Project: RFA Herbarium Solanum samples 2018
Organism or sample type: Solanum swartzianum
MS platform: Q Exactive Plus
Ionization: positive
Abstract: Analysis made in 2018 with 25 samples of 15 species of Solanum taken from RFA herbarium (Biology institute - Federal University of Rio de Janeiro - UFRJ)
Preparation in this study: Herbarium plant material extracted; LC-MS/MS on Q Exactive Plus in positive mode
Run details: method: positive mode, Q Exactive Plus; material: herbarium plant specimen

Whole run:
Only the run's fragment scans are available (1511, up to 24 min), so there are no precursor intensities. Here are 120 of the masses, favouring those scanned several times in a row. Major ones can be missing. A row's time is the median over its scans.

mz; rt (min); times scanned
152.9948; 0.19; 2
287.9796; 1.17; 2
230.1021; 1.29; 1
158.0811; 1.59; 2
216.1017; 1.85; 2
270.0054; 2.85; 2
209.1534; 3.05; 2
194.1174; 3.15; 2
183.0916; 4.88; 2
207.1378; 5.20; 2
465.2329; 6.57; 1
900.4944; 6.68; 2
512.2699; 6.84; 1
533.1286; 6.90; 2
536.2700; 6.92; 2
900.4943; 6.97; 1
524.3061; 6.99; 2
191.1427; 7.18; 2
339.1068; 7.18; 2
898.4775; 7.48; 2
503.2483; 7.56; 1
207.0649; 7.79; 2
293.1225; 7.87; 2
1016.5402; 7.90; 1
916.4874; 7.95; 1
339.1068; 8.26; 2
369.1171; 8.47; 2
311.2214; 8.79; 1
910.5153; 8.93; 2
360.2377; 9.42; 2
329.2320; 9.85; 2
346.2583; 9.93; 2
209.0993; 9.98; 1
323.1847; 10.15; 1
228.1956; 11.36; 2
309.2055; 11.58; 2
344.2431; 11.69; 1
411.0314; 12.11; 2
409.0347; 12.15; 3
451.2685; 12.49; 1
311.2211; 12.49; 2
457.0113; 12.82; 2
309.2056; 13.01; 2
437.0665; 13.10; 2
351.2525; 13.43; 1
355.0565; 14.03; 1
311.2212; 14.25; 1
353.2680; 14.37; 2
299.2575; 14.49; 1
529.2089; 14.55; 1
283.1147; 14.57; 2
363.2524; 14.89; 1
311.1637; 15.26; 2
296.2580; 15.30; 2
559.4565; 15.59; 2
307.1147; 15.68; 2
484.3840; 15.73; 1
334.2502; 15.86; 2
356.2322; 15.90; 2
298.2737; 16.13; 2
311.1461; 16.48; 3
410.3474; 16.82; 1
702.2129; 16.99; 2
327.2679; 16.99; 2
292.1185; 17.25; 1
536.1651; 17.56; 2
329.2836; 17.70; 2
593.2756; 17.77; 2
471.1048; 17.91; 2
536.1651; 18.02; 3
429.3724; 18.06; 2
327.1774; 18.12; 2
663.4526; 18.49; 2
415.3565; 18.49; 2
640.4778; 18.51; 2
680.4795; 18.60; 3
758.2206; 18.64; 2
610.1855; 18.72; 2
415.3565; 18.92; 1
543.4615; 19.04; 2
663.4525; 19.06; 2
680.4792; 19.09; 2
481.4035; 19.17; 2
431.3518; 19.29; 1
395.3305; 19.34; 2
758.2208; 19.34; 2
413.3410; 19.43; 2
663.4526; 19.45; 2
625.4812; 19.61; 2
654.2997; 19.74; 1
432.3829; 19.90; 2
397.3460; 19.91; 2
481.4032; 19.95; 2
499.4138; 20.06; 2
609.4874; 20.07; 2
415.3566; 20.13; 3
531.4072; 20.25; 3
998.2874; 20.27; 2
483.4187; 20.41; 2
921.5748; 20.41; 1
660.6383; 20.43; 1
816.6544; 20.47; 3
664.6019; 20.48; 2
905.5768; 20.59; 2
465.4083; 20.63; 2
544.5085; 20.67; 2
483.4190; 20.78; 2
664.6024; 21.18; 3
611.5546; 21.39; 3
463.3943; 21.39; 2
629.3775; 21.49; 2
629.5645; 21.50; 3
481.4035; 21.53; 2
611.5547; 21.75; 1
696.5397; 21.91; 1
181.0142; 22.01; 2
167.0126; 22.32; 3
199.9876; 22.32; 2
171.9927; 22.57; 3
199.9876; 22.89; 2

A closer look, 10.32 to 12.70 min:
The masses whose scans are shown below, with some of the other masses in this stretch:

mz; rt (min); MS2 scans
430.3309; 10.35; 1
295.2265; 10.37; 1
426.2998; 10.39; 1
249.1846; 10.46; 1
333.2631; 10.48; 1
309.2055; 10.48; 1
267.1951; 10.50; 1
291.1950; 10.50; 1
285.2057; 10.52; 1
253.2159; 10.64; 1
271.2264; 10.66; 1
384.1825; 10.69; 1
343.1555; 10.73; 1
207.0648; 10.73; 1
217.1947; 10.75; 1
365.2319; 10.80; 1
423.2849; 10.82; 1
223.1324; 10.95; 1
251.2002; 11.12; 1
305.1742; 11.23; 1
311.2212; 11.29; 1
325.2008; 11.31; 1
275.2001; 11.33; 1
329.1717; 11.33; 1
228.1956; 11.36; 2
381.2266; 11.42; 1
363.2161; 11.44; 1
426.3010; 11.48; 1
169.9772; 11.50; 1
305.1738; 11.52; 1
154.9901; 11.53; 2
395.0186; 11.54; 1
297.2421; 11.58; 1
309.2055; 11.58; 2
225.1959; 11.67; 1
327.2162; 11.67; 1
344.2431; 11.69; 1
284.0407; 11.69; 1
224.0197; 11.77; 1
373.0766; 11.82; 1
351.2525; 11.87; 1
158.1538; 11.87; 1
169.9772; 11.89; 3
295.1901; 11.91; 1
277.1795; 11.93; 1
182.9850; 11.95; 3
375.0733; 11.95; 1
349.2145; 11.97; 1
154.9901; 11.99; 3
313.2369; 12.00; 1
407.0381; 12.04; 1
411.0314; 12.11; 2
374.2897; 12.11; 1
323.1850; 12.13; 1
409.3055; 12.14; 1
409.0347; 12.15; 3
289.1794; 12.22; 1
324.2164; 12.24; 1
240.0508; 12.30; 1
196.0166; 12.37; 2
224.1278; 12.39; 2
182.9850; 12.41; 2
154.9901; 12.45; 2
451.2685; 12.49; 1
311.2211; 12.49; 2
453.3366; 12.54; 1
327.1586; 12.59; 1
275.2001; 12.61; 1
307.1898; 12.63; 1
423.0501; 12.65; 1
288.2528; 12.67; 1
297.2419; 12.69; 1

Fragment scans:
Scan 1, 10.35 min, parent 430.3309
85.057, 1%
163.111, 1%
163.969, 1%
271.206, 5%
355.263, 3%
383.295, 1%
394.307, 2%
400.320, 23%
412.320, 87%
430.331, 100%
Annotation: The ion is C27H44NO3+. Class: Steroids and steroid derivatives.
Peak formulas, by exact mass: 271.206: C19H27O+ loss of C8H17NO2 | 400.320: C26H42NO2+ loss of CH2O | 412.320: C27H42NO2+ loss of H2O | 430.331: C27H44NO3+ (precursor)

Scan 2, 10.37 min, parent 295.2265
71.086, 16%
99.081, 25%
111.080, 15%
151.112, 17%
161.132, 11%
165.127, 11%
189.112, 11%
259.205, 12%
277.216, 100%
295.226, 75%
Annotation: The ion is C18H31O3+.
Peak formulas, by exact mass: 71.086: C5H11+ | 99.081: C6H11O+ loss of C12H20O2 | 111.080: C7H11O+ loss of C11H20O2 | 151.112: C10H15O+ loss of C8H16O2 | 161.132: C12H17+ loss of C6H14O3 | 165.127: C11H17O+ loss of C7H14O2 | 259.205: C18H27O+ loss of 2 H2O | 277.216: C18H29O2+ loss of H2O | 295.226: C18H31O3+ (precursor)

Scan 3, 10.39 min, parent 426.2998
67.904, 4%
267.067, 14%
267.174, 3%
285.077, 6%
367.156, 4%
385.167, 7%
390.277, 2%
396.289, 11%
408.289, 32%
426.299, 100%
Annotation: C27H40NO3+; most likely C27H39NO3 as [M+H]+. No structure assigned.
Structure candidates for C27H39NO3 [M+H]+, most likely first: 0.29 CC1CCC2C(C)C3CCC4C(CC5C4C(O)CC4=CC(=O)CCC45C)C3C(=O)N2C1 | 0.71 none of these
Peak formulas, by exact mass: 267.174: C19H23O+ loss of C8H17NO2 | 396.289: C26H38NO2+ loss of CH2O | 408.289: C27H38NO2+ loss of H2O | 426.299: C27H40NO3+ (precursor)

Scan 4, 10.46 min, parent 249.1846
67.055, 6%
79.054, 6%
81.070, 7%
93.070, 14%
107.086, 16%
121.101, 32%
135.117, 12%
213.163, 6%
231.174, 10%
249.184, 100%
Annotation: The ion is C16H25O2+.
Peak formulas, by exact mass: 67.055: C5H7+ loss of C11H18O2 | 79.054: C6H7+ loss of C10H18O2 | 81.070: C6H9+ loss of C10H16O2 | 93.070: C7H9+ loss of C9H16O2 | 107.086: C8H11+ loss of C8H14O2 | 121.101: C9H13+ loss of C7H12O2 | 135.117: C10H15+ loss of C6H10O2 | 213.163: C16H21+ loss of 2 H2O | 231.174: C16H23O+ loss of H2O | 249.184: C16H25O2+ (precursor)

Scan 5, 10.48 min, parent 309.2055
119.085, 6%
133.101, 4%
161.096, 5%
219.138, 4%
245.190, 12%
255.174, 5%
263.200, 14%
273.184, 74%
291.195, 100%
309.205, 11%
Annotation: The ion is C18H29O4+.
Peak formulas, by exact mass: 119.085: C9H11+ loss of C9H18O4 | 161.096: C11H13O+ loss of C7H16O3 | 219.138: C14H19O2+ loss of C4H10O2 | 245.190: C17H25O+ loss of CH2O2 + H2O | 255.174: C18H23O+ loss of 3 H2O | 263.200: C17H27O2+ loss of CH2O2 | 273.184: C18H25O2+ loss of 2 H2O | 291.195: C18H27O3+ loss of H2O | 309.205: C18H29O4+ (precursor)

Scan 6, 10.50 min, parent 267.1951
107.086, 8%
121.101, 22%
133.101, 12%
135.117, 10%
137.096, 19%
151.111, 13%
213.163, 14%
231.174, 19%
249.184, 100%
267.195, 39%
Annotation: Level 3: related to FA 18:2;O, with -C2H6 (-30.0470 Da). That gives C16H26O3 ([M+H]+). The scaffold is a hypothesis.
Peak formulas, by exact mass: 107.086: C8H11+ loss of C8H16O3 | 121.101: C9H13+ loss of C7H14O3 | 133.101: C10H13+ loss of C6H14O3 | 135.117: C10H15+ loss of C6H12O3 | 137.096: C9H13O+ loss of C7H14O2 | 151.111: C10H15O+ loss of C6H12O2 | 213.163: C16H21+ loss of 3 H2O | 231.174: C16H23O+ loss of 2 H2O | 249.184: C16H25O2+ loss of H2O | 267.195: C16H27O3+ (precursor)

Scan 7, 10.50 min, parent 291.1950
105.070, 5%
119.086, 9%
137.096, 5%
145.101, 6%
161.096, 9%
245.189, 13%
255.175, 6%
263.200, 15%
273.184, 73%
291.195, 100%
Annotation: The ion is C18H27O3+.
Peak formulas, by exact mass: 105.070: C8H9+ loss of C10H18O3 | 119.086: C9H11+ loss of C9H16O3 | 137.096: C9H13O+ loss of C9H14O2 | 145.101: C11H13+ loss of C7H14O3 | 161.096: C11H13O+ loss of C7H14O2 | 245.189: C17H25O+ loss of CH2O2 | 255.175: C18H23O+ loss of 2 H2O | 263.200: C17H27O2+ loss of CO | 273.184: C18H25O2+ loss of H2O | 291.195: C18H27O3+ (precursor)

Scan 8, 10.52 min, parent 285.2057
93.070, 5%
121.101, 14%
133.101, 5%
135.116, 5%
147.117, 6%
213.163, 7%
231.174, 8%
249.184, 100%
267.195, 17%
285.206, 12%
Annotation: The ion is C16H29O4+.
Peak formulas, by exact mass: 93.070: C7H9+ loss of C9H20O4 | 121.101: C9H13+ loss of C7H16O4 | 133.101: C10H13+ | 135.116: C10H15+ loss of C6H14O4 | 147.117: C11H15+ | 213.163: C16H21+ | 231.174: C16H23O+ loss of 3 H2O | 249.184: C16H25O2+ loss of 2 H2O | 267.195: C16H27O3+ loss of H2O | 285.206: C16H29O4+ (precursor)

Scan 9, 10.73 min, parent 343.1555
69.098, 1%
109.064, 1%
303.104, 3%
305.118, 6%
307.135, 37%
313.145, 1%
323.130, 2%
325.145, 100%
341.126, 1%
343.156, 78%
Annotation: Losses from the precursor: H2O to 325.145, 2 H2O to 307.135.

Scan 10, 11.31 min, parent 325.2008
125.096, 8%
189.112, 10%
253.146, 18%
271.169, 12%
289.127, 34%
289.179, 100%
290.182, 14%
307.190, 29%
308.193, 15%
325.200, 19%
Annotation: Tentative composition C18H29O5+.
Peak formulas, by exact mass: 125.096: C8H13O+ | 189.112: C9H17O4+ loss of C9H12O | 271.169: C18H23O2+ loss of 3 H2O | 289.179: C18H25O3+ loss of 2 H2O | 307.190: C18H27O4+ loss of H2O | 325.200: C18H29O5+ (precursor)

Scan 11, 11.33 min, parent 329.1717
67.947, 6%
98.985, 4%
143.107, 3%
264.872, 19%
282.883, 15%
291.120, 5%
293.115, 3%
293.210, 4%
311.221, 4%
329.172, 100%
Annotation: The ion is C18H26NaO4+. Another ion of the same compound would help confirm this.

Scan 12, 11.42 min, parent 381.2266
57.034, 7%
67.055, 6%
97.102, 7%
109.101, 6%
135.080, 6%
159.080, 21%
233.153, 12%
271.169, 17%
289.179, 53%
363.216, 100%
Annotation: A weak lead: MG 18:5;O2, C21H32O6, [M+H]+.
Peak formulas, by exact mass: 57.034: C3H5O+ | 67.055: C5H7+ | 97.102: C7H13+ | 109.101: C8H13+ | 135.080: C9H11O+ | 159.080: C11H11O+ | 233.153: C15H21O2+ loss of C6H12O4 | 271.169: C18H23O2+ | 289.179: C18H25O3+ loss of C3H8O3 | 363.216: C21H31O5+ loss of H2O

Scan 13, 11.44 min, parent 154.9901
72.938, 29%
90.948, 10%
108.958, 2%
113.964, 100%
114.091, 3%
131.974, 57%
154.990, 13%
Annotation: Likely inorganic or metal-containing ion.

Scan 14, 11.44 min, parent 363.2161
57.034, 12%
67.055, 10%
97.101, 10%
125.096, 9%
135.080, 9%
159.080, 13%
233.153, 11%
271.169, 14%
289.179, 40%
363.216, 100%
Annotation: Appears at about the same time as scan 12, and together they fit one molecule, C21H32O6, as [M+H]+ there and [M+H-H2O]+ here. That would make the ion C21H31O5+.
Peak formulas, by exact mass: 57.034: C3H5O+ | 67.055: C5H7+ | 97.101: C7H13+ | 125.096: C8H13O+ | 135.080: C9H11O+ | 159.080: C11H11O+ | 233.153: C15H21O2+ loss of C6H10O3 | 271.169: C18H23O2+ loss of C3H8O3 | 289.179: C18H25O3+ loss of C3H6O2 | 363.216: C21H31O5+ (precursor)

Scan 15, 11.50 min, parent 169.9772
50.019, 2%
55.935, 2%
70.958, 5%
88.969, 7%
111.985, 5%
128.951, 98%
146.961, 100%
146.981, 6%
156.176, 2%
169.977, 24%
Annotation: Likely inorganic or metal-containing ion.

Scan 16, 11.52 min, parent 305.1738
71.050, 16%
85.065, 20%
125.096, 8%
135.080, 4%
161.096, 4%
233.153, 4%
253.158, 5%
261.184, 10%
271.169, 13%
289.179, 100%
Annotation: Tentative composition C18H25O4+.

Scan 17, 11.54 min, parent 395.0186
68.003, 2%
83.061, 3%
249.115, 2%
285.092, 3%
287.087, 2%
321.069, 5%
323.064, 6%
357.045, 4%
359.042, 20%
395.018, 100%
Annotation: Losses from the precursor: HCl to 359.042. Small ions: 83.061 C4H7N2+.

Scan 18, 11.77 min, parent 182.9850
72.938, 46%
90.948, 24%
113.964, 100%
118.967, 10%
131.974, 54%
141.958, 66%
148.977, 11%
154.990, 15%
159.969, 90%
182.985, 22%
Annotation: Likely inorganic or metal-containing ion.

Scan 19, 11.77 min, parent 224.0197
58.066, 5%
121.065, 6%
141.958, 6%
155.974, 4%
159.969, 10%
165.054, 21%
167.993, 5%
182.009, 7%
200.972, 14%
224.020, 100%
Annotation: The ion is C10H10NOS2+.

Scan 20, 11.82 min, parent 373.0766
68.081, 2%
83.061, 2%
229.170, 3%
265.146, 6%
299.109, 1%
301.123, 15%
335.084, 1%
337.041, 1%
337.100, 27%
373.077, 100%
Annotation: Losses from the precursor: HCl to 337.100. Small ions: 83.061 C4H7N2+.

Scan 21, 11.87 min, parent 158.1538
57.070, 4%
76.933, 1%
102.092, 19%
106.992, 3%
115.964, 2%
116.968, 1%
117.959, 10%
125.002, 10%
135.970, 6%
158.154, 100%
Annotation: C9H20NO+; most likely C9H19NO as [M+H]+. No structure assigned.

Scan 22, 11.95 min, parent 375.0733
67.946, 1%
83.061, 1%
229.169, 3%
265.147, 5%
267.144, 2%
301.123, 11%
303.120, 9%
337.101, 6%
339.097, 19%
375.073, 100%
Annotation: Losses from the precursor: HCl to 339.097. Small ions: 83.061 C4H7N2+.

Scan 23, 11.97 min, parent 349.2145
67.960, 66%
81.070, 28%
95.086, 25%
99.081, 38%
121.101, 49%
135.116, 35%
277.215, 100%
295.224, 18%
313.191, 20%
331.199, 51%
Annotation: Small ions: 121.101 C9H13+, 99.081 C6H11O+, 95.086 C7H11+, 81.070 C6H9+.

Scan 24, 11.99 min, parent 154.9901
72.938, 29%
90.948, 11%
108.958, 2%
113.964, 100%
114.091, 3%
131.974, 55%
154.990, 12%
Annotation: Likely inorganic or metal-containing ion.

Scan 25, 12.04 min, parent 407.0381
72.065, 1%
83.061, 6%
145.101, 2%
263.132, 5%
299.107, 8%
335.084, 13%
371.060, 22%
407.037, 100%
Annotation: Small ions: 145.101 C11H13+, 83.061 C4H7N2+.

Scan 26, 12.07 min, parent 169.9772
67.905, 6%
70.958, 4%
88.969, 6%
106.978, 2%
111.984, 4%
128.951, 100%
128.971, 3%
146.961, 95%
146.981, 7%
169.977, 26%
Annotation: Likely inorganic or metal-containing ion.

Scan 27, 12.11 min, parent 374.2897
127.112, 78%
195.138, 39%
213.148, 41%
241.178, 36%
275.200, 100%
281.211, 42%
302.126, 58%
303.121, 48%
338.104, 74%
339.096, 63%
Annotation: Tentative composition C20H40NO5+.
Peak formulas, by exact mass: 127.112: C8H15O+ | 195.138: C12H19O2+ | 213.148: C12H21O3+ loss of C8H19NO2 | 275.200: C18H27O2+ | 281.211: C17H29O3+

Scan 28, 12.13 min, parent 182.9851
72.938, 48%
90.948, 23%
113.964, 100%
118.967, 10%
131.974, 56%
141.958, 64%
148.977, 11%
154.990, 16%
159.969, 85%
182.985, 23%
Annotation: Likely inorganic or metal-containing ion.

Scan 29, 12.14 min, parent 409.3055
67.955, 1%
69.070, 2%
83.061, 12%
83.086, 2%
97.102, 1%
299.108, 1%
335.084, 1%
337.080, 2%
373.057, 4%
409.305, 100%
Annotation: Small ions: 83.086 C6H11+, 83.061 C4H7N2+.

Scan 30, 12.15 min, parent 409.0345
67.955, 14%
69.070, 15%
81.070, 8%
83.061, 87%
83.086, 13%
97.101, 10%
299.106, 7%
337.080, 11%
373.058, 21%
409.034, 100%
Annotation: Losses from the precursor: HCl to 373.058. Small ions: 97.101 C7H13+, 83.086 C6H11+, 83.061 C4H7N2+, 81.070 C6H9+. Tentative formulas, best first: C18H15Cl2N2O5+ 0.26.

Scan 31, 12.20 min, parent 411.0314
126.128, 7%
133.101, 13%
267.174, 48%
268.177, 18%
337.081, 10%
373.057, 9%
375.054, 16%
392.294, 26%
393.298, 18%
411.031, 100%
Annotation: Losses from the precursor: HCl to 375.054. Small ions: 133.101 C10H13+, 126.128 C8H16N+.

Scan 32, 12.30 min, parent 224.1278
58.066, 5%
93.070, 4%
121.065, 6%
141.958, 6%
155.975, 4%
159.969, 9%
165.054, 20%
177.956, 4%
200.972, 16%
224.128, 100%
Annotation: Tentative composition C12H18NO3+.

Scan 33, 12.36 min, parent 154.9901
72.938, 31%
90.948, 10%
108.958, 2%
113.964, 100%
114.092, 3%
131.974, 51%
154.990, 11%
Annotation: Likely inorganic or metal-containing ion.

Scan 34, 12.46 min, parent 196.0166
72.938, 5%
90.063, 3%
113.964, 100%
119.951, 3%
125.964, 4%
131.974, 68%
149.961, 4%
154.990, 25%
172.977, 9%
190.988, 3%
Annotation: Likely inorganic or metal-containing ion.

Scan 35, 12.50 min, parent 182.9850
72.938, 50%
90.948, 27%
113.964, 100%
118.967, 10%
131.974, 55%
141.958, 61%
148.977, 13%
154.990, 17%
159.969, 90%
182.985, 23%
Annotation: Likely inorganic or metal-containing ion.

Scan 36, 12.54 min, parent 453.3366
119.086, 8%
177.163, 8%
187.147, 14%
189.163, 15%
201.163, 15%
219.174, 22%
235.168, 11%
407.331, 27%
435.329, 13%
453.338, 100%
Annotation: The ion is C30H45O3+. Class: Prenol lipids.
Peak formulas, by exact mass: 119.086: C9H11+ | 177.163: C13H21+ | 187.147: C14H19+ | 189.163: C14H21+ | 201.163: C15H21+ | 219.174: C15H23O+ | 407.331: C29H43O+ loss of CH2O2 | 453.338: C30H45O3+ (precursor)

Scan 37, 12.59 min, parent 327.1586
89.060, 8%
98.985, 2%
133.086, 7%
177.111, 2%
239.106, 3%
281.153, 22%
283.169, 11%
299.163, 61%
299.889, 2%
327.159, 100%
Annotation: The ion is C20H23O4+.
Structure candidates for C20H22O4 [M+H]+, most likely first: 0.07 triptonolide, CC(C)c1ccc2c(c1O)C(=O)CC1C3=C(CCC21C)C(=O)OC3 | 0.05 CC(C)c1cc2c(cc1O)C1(C)CCCC3(C)C(=O)OC(=C31)C2=O | 0.04 CC(C)C1=CC2=CC3OC(=O)C4(C)CCC=C(C2=C(O)C1=O)C34C | 0.84 none of these
Peak formulas, by exact mass: 239.106: C16H15O2+ loss of C4H8O2 | 281.153: C19H21O2+ loss of CH2O2 | 283.169: C19H23O2+ loss of CO2 | 299.163: C19H23O3+ loss of CO | 327.159: C20H23O4+ (precursor)

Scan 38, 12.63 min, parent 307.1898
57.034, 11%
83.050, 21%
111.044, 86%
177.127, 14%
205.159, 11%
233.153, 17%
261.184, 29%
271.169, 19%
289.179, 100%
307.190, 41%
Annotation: The ion is C18H27O4+.
Peak formulas, by exact mass: 57.034: C3H5O+ | 83.050: C5H7O+ | 111.044: C6H7O2+ loss of C12H20O2 | 177.127: C12H17O+ loss of C6H10O3 | 205.159: C14H21O+ loss of C4H6O3 | 233.153: C15H21O2+ loss of C3H6O2 | 261.184: C17H25O2+ loss of CH2O2 | 271.169: C18H23O2+ loss of 2 H2O | 289.179: C18H25O3+ loss of H2O | 307.190: C18H27O4+ (precursor)

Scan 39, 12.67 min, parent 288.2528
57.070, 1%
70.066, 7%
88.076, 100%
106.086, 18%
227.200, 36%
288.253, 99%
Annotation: Tentatively Lauryl diethanolamide, CCCCCCCCCCCC(=O)N(CCO)CCO or a related isomer (C16H33NO3, [M+H]+).
Peak formulas, by exact mass: 70.066: C4H8N+ | 88.076: C4H10NO+ | 106.086: C4H12NO2+ loss of C12H22O | 227.200: C14H27O2+ loss of C2H7NO | 288.253: C16H34NO3+ (precursor)

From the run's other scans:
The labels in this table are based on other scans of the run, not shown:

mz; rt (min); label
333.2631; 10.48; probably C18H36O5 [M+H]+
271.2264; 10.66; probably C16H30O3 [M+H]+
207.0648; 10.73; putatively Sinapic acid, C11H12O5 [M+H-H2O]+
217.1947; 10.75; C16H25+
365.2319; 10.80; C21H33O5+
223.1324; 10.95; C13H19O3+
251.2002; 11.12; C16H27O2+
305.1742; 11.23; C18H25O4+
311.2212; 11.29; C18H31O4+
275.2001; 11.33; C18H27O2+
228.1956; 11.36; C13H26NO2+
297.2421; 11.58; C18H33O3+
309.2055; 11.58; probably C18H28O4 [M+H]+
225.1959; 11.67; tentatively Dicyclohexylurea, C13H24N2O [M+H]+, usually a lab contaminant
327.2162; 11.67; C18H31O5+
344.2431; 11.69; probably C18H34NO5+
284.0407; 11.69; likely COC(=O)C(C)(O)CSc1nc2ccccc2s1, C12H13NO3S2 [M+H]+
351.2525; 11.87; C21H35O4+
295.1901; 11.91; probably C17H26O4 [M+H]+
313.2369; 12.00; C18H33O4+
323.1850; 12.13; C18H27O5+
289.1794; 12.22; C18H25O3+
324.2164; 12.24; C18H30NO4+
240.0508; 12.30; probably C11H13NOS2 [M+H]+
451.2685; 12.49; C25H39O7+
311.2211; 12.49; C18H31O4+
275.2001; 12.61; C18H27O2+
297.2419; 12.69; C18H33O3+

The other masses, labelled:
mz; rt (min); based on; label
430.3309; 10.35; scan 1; C27H44NO3+
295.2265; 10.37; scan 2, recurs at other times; C18H31O3+ (perhaps background, or a peak's tail)
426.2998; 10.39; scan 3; probably C27H39NO3 [M+H]+
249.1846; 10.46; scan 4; C16H25O2+
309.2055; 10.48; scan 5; C18H29O4+
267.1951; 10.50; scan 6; probably C16H26O3 [M+H]+
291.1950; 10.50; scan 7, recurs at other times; C18H27O3+ (perhaps background, or a peak's tail)
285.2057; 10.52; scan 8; C16H29O4+
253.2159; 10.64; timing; probably [M+H-H2O]+ of the molecule that gives 271.2264 (C16H30O3)
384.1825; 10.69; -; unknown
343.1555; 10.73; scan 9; unknown
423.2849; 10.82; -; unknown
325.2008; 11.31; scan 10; tentatively C18H29O5+
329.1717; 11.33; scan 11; probably C18H26NaO4+
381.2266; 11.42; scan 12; tentatively MG 18:5;O2, C21H32O6 [M+H]+
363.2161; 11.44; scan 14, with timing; probably [M+H-H2O]+ of the molecule that gives 381.2266 (tentatively MG 18:5;O2)
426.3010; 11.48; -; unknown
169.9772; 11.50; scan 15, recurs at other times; probably an inorganic or metal-containing ion (perhaps background, or a peak's tail)
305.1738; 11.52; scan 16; tentatively C18H25O4+
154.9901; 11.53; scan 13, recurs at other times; probably an inorganic or metal-containing ion (perhaps background, or a peak's tail)
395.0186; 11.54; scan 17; unknown
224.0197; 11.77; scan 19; probably C10H10NOS2+
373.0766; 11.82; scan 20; unknown
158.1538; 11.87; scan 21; probably C9H19NO [M+H]+
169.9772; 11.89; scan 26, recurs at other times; probably an inorganic or metal-containing ion (perhaps background, or a peak's tail)
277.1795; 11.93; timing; probably [M+H-H2O]+ of the molecule that gives 295.1901 (C17H26O4)
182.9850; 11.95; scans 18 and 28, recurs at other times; probably an inorganic or metal-containing ion (perhaps background, or a peak's tail)
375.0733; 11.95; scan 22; unknown
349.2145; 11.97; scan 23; unknown
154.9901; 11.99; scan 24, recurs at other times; probably an inorganic or metal-containing ion (perhaps background, or a peak's tail)
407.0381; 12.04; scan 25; unknown
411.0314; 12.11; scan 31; unknown
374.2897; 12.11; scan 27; tentatively C20H40NO5+
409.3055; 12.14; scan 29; unknown
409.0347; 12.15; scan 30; unknown
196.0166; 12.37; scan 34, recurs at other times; probably an inorganic or metal-containing ion (perhaps background, or a peak's tail)
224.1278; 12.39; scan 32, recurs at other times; tentatively C12H18NO3+ (perhaps background, or a peak's tail)
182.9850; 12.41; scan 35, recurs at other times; probably an inorganic or metal-containing ion (perhaps background, or a peak's tail)
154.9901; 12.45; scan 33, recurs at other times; probably an inorganic or metal-containing ion (perhaps background, or a peak's tail)
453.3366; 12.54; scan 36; C30H45O3+
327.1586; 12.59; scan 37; C20H23O4+
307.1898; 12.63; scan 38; C18H27O4+
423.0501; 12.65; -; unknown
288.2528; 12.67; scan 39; tentatively Lauryl diethanolamide or an isomer, C16H33NO3 [M+H]+, usually a lab contaminant

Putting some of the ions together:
- At 10.66 min, 2 masses probably come from one molecule, C16H30O3: 271.2264 [M+H]+ and 253.2159 [M+H-H2O]+.
- At 11.42 min, 2 masses probably come from one molecule, tentatively MG 18:5;O2 (C21H32O6): 381.2266 [M+H]+ and 363.2161 [M+H-H2O]+.
- At 11.91 min, 2 masses probably come from one molecule, C17H26O4: 295.1901 [M+H]+ and 277.1795 [M+H-H2O]+.